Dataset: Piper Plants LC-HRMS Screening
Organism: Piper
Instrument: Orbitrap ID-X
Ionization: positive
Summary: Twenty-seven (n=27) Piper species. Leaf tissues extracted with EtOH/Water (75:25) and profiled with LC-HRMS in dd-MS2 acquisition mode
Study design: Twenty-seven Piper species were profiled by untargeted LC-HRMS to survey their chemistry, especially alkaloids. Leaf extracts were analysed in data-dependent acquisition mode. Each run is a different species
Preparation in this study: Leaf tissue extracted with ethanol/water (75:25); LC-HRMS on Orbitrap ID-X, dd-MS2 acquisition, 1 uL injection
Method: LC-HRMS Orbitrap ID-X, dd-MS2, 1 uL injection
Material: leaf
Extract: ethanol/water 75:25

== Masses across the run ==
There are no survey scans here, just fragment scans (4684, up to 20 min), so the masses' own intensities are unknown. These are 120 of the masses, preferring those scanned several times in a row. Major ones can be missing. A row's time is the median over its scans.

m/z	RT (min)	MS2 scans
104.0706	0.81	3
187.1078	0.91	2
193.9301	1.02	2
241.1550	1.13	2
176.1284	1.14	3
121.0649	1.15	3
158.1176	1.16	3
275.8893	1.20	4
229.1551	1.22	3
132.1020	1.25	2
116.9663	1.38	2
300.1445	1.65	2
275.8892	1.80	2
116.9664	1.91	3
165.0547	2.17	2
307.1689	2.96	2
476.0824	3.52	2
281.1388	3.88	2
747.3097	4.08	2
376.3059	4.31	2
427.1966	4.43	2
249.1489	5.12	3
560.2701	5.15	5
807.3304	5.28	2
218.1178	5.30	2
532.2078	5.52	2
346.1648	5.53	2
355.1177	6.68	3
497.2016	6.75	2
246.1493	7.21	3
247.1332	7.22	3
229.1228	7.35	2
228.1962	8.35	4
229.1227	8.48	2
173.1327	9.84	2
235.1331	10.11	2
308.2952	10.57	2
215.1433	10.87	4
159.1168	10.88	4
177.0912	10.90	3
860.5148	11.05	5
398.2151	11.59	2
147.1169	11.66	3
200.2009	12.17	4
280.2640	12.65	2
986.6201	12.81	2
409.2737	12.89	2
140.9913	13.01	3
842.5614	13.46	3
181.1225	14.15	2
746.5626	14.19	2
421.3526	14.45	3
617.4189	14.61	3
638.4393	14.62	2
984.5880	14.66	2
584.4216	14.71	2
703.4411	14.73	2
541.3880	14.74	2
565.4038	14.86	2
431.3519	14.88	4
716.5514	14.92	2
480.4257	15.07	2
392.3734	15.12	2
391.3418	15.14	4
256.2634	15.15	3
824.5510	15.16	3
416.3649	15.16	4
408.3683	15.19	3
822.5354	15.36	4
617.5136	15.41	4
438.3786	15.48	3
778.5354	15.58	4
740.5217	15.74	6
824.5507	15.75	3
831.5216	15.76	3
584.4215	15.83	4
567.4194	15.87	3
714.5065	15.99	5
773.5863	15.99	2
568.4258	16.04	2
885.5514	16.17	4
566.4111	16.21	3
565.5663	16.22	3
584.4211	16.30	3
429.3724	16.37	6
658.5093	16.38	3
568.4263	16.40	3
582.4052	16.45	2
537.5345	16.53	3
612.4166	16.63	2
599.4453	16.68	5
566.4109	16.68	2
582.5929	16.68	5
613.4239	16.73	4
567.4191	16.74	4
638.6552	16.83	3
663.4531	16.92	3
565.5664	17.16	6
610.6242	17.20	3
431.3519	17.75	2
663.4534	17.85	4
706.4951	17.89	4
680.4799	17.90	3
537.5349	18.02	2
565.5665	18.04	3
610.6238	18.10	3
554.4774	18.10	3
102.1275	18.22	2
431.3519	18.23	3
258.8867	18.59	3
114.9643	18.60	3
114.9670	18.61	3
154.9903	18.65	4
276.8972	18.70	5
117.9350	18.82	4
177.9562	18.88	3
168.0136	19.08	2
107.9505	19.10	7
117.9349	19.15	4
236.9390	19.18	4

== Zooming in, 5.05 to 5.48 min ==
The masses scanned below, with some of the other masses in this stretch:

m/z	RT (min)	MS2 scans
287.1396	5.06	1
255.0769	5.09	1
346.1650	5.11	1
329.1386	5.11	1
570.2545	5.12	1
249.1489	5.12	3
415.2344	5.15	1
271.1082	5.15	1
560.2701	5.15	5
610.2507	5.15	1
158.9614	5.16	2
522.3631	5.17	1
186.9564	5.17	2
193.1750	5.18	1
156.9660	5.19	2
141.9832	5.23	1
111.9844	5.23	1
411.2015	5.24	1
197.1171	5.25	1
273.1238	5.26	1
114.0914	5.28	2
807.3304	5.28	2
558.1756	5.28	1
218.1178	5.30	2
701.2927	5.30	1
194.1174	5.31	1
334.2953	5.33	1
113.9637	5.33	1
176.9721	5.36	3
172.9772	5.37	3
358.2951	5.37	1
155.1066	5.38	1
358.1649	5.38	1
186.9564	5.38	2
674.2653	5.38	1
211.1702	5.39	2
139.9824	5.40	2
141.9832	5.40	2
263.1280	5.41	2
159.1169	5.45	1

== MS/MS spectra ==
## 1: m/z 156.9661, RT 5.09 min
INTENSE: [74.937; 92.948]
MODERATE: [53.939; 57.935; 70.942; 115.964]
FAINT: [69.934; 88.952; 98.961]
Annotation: Likely inorganic or metal-containing ion.

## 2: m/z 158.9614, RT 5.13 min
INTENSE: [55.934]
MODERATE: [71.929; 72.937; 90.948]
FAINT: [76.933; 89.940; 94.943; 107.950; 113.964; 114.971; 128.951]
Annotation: Likely salt cluster ion.

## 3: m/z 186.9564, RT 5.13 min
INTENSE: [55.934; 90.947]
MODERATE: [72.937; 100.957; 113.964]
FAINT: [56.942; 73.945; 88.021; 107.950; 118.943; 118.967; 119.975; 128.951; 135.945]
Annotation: Likely inorganic or metal-containing ion.

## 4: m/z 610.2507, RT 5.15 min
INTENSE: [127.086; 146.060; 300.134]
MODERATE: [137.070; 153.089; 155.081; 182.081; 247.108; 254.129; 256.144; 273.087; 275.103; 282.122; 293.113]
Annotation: Fragments with one fitting formula: 155.081 C7H11N2O2+, 137.070 C7H9N2O+, 127.086 C6H11N2O+. Tentative formulas, best first: C30H36N5O9+, score 0.22. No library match.

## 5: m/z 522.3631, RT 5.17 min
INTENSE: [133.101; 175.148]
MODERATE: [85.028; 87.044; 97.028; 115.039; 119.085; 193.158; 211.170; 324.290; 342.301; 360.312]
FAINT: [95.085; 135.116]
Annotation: Tentative formulas, best first: C26H52NO9+, score 0.61. Assuming C26H52NO9+: fragment formulas: 342.301 C20H40NO3+, 324.290 C20H38NO2+, 211.170 C13H23O2+, 193.158 C13H21O+, 175.148 C13H19+, 135.116 C10H15+, 133.101 C10H13+, 119.085 C9H11+, 115.039 C5H7O3+, 97.028 C5H5O2+, 95.085 C7H11+, 87.044 C4H7O2+, 85.028 C4H5O2+. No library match.

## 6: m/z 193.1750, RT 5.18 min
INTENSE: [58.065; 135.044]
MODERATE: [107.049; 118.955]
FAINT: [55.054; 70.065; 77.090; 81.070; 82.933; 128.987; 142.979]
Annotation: No formula scored well. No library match.

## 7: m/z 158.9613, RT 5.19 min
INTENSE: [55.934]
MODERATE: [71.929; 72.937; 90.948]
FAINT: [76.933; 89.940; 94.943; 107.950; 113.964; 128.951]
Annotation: Likely salt cluster ion.

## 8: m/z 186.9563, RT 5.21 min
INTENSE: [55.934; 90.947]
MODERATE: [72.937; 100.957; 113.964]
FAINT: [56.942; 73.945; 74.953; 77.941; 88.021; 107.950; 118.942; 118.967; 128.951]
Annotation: Likely inorganic or metal-containing ion.

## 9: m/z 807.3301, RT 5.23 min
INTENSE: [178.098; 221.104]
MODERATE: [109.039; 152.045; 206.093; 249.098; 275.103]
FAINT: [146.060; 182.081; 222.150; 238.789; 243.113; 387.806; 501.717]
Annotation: Fragments with one fitting formula: 152.045 C6H6N3O2+, 109.039 C5H5N2O+. No formula scored well. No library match.

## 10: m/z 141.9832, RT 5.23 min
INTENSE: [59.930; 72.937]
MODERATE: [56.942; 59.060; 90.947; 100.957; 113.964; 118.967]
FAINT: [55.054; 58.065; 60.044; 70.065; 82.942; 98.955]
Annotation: Likely inorganic or metal-containing ion.

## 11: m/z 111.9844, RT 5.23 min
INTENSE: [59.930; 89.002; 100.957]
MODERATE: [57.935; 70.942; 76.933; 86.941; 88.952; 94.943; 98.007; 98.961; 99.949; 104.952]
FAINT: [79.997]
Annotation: Likely inorganic or metal-containing ion.

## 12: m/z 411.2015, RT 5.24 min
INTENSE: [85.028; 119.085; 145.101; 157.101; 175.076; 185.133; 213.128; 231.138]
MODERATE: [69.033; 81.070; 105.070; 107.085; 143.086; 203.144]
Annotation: Ion C21H31O8+, likely [M+H]+ of C21H30O8; structure open. Class: Prenol lipids.
Assigned peaks: 231.138 C15H19O2+ | 213.128 C15H17O+ | 203.144 C14H19O+ | 185.133 C14H17+ | 175.076 C11H11O2+ | 157.101 C12H13+ | 145.101 C11H13+ | 143.086 C11H11+ | 119.085 C9H11+ | 107.085 C8H11+ | 105.070 C8H9+ | 85.028 C4H5O2+ | 81.070 C6H9+ | 69.033 C4H5O+

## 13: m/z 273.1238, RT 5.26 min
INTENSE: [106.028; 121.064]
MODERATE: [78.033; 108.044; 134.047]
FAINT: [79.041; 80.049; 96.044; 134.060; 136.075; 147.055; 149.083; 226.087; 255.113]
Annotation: Tentatively COc1ccc(C(O)CNC(=O)c2cccnc2)cc1 or a related isomer (C15H16N2O3, [M+H]+). Class: Pyridines and derivatives.
Ranked candidates for C15H16N2O3 [M+H]+: COc1ccc(C(O)CNC(=O)c2cccnc2)cc1, p=0.33 | something else, p=0.67
Assigned peaks: 255.113 C15H15N2O2+ loss of H2O | 121.064 C8H9O+ | 108.044 C6H6NO+ | 106.028 C6H4NO+ | 96.044 C5H6NO+ | 78.033 C5H4N+

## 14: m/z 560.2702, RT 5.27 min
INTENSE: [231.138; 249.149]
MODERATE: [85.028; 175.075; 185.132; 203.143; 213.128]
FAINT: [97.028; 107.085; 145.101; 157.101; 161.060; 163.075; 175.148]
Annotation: Ion C26H42NO12+, likely [M+NH4]+ of C26H38O12; structure open. Class: Prenol lipids.
Assigned peaks: 249.149 C15H21O3+ | 231.138 C15H19O2+ | 213.128 C15H17O+ | 203.143 C14H19O+ | 185.132 C14H17+ | 175.148 C13H19+ | 175.075 C11H11O2+ | 163.075 C10H11O2+ | 161.060 C10H9O2+ | 157.101 C12H13+ | 145.101 C11H13+ | 107.085 C8H11+ | 97.028 C5H5O2+ | 85.028 C4H5O2+

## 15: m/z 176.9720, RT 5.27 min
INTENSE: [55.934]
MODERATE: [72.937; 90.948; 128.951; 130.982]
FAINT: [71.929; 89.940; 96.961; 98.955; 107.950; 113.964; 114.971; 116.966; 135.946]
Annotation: Likely inorganic or metal-containing ion.

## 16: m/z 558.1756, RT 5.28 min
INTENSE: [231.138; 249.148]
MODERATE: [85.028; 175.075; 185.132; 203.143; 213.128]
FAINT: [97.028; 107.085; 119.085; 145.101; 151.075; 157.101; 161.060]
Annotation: Tentative formulas, best first: C31H28NO9+, score 0.59. Assuming C31H28NO9+: fragments: 231.138 C15H19O2+, 213.128 C15H17O+, 203.143 C14H19O+, 185.132 C14H17+, 175.075 C11H11O2+, 161.060 C10H9O2+, 157.101 C12H13+, 151.075 C9H11O2+, 145.101 C11H13+, 119.085 C9H11+, 97.028 C5H5O2+, 85.028 C4H5O2+. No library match.

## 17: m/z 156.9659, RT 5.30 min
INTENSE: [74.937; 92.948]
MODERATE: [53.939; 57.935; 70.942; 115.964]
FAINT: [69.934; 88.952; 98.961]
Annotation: Likely inorganic or metal-containing ion.

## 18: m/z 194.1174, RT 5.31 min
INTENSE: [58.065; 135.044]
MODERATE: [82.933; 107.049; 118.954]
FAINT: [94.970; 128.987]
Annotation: Tentatively (4-carboxyphenyl)methyl-trimethylazanium, C[N+](C)(C)Cc1ccc(C(=O)O)cc1 or a related isomer (C11H16NO2, [M]+).
Ranked candidates for C11H16NO2 [M]+: (4-carboxyphenyl)methyl-trimethylazanium, C[N+](C)(C)Cc1ccc(C(=O)O)cc1, p=0.47 | (3-carboxyphenyl)methyl-trimethylazanium, C[N+](C)(C)Cc1cccc(C(=O)O)c1, p=0.06 | something else, p=0.47
Assigned peaks: 135.044 C8H7O2+ loss of C3H9N | 107.049 C7H7O+ loss of C4H9NO | 58.065 C3H8N+

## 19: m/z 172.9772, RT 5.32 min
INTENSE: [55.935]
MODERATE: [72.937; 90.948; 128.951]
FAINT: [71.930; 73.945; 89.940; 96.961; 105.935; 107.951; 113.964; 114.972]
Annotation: Likely inorganic or metal-containing ion.

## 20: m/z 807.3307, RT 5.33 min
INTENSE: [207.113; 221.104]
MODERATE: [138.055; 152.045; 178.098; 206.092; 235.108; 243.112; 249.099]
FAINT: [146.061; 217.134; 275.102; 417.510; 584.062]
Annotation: Fragments with one fitting formula: 152.045 C6H6N3O2+, 138.055 C7H8NO2+. No formula scored well. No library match.

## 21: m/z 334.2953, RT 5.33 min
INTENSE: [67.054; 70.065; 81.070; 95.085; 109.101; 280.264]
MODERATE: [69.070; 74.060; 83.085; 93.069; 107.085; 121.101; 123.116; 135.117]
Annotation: The ion is C18H40NO4+.
Assigned peaks: 280.264 C18H34NO+ loss of 3 H2O | 135.117 C10H15+ | 123.116 C9H15+ | 121.101 C9H13+ | 109.101 C8H13+ | 107.085 C8H11+ | 95.085 C7H11+ | 93.069 C7H9+ | 83.085 C6H11+ | 81.070 C6H9+ | 74.060 C3H8NO+ | 70.065 C4H8N+ | 69.070 C5H9+ | 67.054 C5H7+

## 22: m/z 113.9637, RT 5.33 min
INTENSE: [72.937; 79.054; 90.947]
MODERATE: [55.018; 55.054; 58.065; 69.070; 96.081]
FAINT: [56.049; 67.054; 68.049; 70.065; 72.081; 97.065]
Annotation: Probably not a sample metabolite as such: iron adduct ion, FeC2H4NO+. This scan alone may not settle the call.

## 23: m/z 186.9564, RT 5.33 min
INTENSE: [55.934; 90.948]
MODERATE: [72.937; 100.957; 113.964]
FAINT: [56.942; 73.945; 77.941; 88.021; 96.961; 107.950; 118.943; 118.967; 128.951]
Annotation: Likely inorganic or metal-containing ion.

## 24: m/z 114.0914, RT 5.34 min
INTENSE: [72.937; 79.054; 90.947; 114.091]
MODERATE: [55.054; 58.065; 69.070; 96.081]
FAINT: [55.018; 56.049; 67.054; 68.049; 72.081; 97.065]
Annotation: Ion C6H12NO+, likely [M+H]+ of C6H11NO; structure open.

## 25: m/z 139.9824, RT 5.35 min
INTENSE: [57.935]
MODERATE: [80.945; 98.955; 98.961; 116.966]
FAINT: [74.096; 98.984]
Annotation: Likely inorganic or metal-containing ion.

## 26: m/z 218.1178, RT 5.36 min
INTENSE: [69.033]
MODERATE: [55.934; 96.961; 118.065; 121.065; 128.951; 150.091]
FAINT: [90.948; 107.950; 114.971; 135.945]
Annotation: The ion is C13H16NO2+. Class: Phenol ethers.
Ranked candidates for C13H17NO3 [M+H-H2O]+: COc1ccc(C(O)CNC(=O)C2CC2)cc1, p=0.07 | COc1ccccc1C(O)CNC(=O)C1CC1, p=0.03 | something else, p=0.90
Assigned peaks: 150.091 C9H12NO+ loss of C4H4O | 121.065 C8H9O+ loss of C5H7NO | 118.065 C8H8N+ | 69.033 C4H5O+

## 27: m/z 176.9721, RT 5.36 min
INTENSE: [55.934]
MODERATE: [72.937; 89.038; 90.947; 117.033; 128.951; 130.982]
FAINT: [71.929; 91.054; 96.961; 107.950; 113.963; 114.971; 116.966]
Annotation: Likely inorganic or metal-containing ion.

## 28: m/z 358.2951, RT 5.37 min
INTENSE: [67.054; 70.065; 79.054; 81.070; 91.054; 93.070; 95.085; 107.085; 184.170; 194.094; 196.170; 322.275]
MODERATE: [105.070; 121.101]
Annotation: Ion formula probably C20H40NO4+.
Assigned peaks: 196.170 C12H22NO+ | 184.170 C11H22NO+ | 121.101 C9H13+ | 107.085 C8H11+ | 105.070 C8H9+ | 95.085 C7H11+ | 93.070 C7H9+ | 91.054 C7H7+ | 81.070 C6H9+ | 79.054 C6H7+ | 70.065 C4H8N+ | 67.054 C5H7+

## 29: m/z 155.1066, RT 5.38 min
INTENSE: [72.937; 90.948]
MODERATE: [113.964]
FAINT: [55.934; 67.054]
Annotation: Ion formula probably C9H15O2+. Much of the strong signal is not assigned to this ion.

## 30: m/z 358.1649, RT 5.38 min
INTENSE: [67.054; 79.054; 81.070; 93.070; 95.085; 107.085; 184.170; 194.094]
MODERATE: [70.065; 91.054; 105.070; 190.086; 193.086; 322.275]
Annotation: Ion formula probably C20H24NO5+.
Assigned peaks: 194.094 C11H14O3+• | 193.086 C11H13O3+ | 190.086 C11H12NO2+ | 107.085 C8H11+ | 105.070 C8H9+ | 95.085 C7H11+ | 93.070 C7H9+ | 91.054 C7H7+ | 81.070 C6H9+ | 79.054 C6H7+ | 70.065 C4H8N+ | 67.054 C5H7+

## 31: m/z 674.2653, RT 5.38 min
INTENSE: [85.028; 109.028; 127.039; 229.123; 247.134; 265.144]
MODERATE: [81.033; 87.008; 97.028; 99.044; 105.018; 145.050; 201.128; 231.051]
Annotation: Ion formula probably C30H44NO16+.
Assigned peaks: 231.051 C12H9NO4+• | 201.128 C14H17O+ | 145.050 C6H9O4+ | 127.039 C6H7O3+ | 109.028 C6H5O2+ | 105.018 C3H5O4+ | 99.044 C5H7O2+ | 97.028 C5H5O2+ | 87.008 C3H3O3+ | 85.028 C4H5O2+ | 81.033 C5H5O+

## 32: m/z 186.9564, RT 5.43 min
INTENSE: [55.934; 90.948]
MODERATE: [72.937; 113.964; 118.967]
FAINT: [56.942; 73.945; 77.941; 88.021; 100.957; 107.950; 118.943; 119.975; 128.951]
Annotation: Likely inorganic or metal-containing ion.

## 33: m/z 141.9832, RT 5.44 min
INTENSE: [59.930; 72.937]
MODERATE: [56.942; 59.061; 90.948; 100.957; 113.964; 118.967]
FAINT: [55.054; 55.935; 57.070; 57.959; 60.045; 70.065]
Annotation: Likely inorganic or metal-containing ion.

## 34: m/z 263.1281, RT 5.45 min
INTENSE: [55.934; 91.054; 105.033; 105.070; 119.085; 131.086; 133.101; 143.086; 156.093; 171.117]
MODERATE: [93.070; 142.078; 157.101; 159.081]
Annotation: The ion is C15H19O4+.
Assigned peaks: 171.117 C13H15+ loss of C2H4O4 | 159.081 C11H11O+ | 157.101 C12H13+ | 156.093 C12H12+• | 143.086 C11H11+ | 142.078 C11H10+• | 133.101 C10H13+ | 131.086 C10H11+ | 119.085 C9H11+ | 105.070 C8H9+ | 105.033 C7H5O+ | 93.070 C7H9+ | 91.054 C7H7+

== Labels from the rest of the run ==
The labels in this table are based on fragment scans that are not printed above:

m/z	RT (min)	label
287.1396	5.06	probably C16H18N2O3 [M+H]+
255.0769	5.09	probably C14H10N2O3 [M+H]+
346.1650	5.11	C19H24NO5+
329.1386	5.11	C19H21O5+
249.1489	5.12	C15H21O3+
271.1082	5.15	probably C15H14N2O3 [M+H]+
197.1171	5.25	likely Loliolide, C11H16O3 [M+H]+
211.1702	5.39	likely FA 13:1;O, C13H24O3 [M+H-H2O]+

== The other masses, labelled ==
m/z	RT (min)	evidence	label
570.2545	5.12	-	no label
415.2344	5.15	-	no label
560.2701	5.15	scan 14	probably C26H38O12 [M+NH4]+
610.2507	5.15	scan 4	no label
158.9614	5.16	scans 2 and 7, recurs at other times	probably a salt cluster ion (perhaps background, or a peak's tail)
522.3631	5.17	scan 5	no label
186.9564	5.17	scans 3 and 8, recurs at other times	probably an inorganic or metal-containing ion (perhaps background, or a peak's tail)
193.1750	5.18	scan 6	no label
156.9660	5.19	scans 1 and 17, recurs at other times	probably an inorganic or metal-containing ion (perhaps background, or a peak's tail)
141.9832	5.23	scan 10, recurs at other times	probably an inorganic or metal-containing ion (perhaps background, or a peak's tail)
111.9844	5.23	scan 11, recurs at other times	probably an inorganic or metal-containing ion (perhaps background, or a peak's tail)
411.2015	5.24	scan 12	probably C21H30O8 [M+H]+
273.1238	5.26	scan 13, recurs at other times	tentatively COc1ccc(C(O)CNC(=O)c2cccnc2)cc1 or an isomer, C15H16N2O3 [M+H]+ (perhaps background, or a peak's tail)
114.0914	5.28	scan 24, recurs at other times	probably C6H11NO [M+H]+ (perhaps background, or a peak's tail)
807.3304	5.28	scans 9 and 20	no label
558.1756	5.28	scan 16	no label
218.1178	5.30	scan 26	C13H16NO2+
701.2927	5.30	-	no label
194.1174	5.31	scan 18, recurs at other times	tentatively (4-carboxyphenyl)methyl-trimethylazanium or an isomer, C11H16NO2 [M]+, usually a lab contaminant (perhaps background, or a peak's tail)
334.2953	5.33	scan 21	C18H40NO4+
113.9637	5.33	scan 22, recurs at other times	probably an iron adduct ion (perhaps background, or a peak's tail)
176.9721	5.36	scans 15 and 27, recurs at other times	probably an inorganic or metal-containing ion (perhaps background, or a peak's tail)
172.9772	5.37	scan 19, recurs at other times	probably an inorganic or metal-containing ion (perhaps background, or a peak's tail)
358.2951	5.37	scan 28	tentatively C20H40NO4+
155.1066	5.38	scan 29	tentatively C9H15O2+ (the spectrum may be mixed)
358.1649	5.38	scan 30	tentatively C20H24NO5+
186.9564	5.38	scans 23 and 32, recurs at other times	probably an inorganic or metal-containing ion (perhaps background, or a peak's tail)
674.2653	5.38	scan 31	tentatively C30H44NO16+
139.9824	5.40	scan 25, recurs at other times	probably an inorganic or metal-containing ion (perhaps background, or a peak's tail)
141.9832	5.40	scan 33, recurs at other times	probably an inorganic or metal-containing ion (perhaps background, or a peak's tail)
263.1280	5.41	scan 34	C15H19O4+
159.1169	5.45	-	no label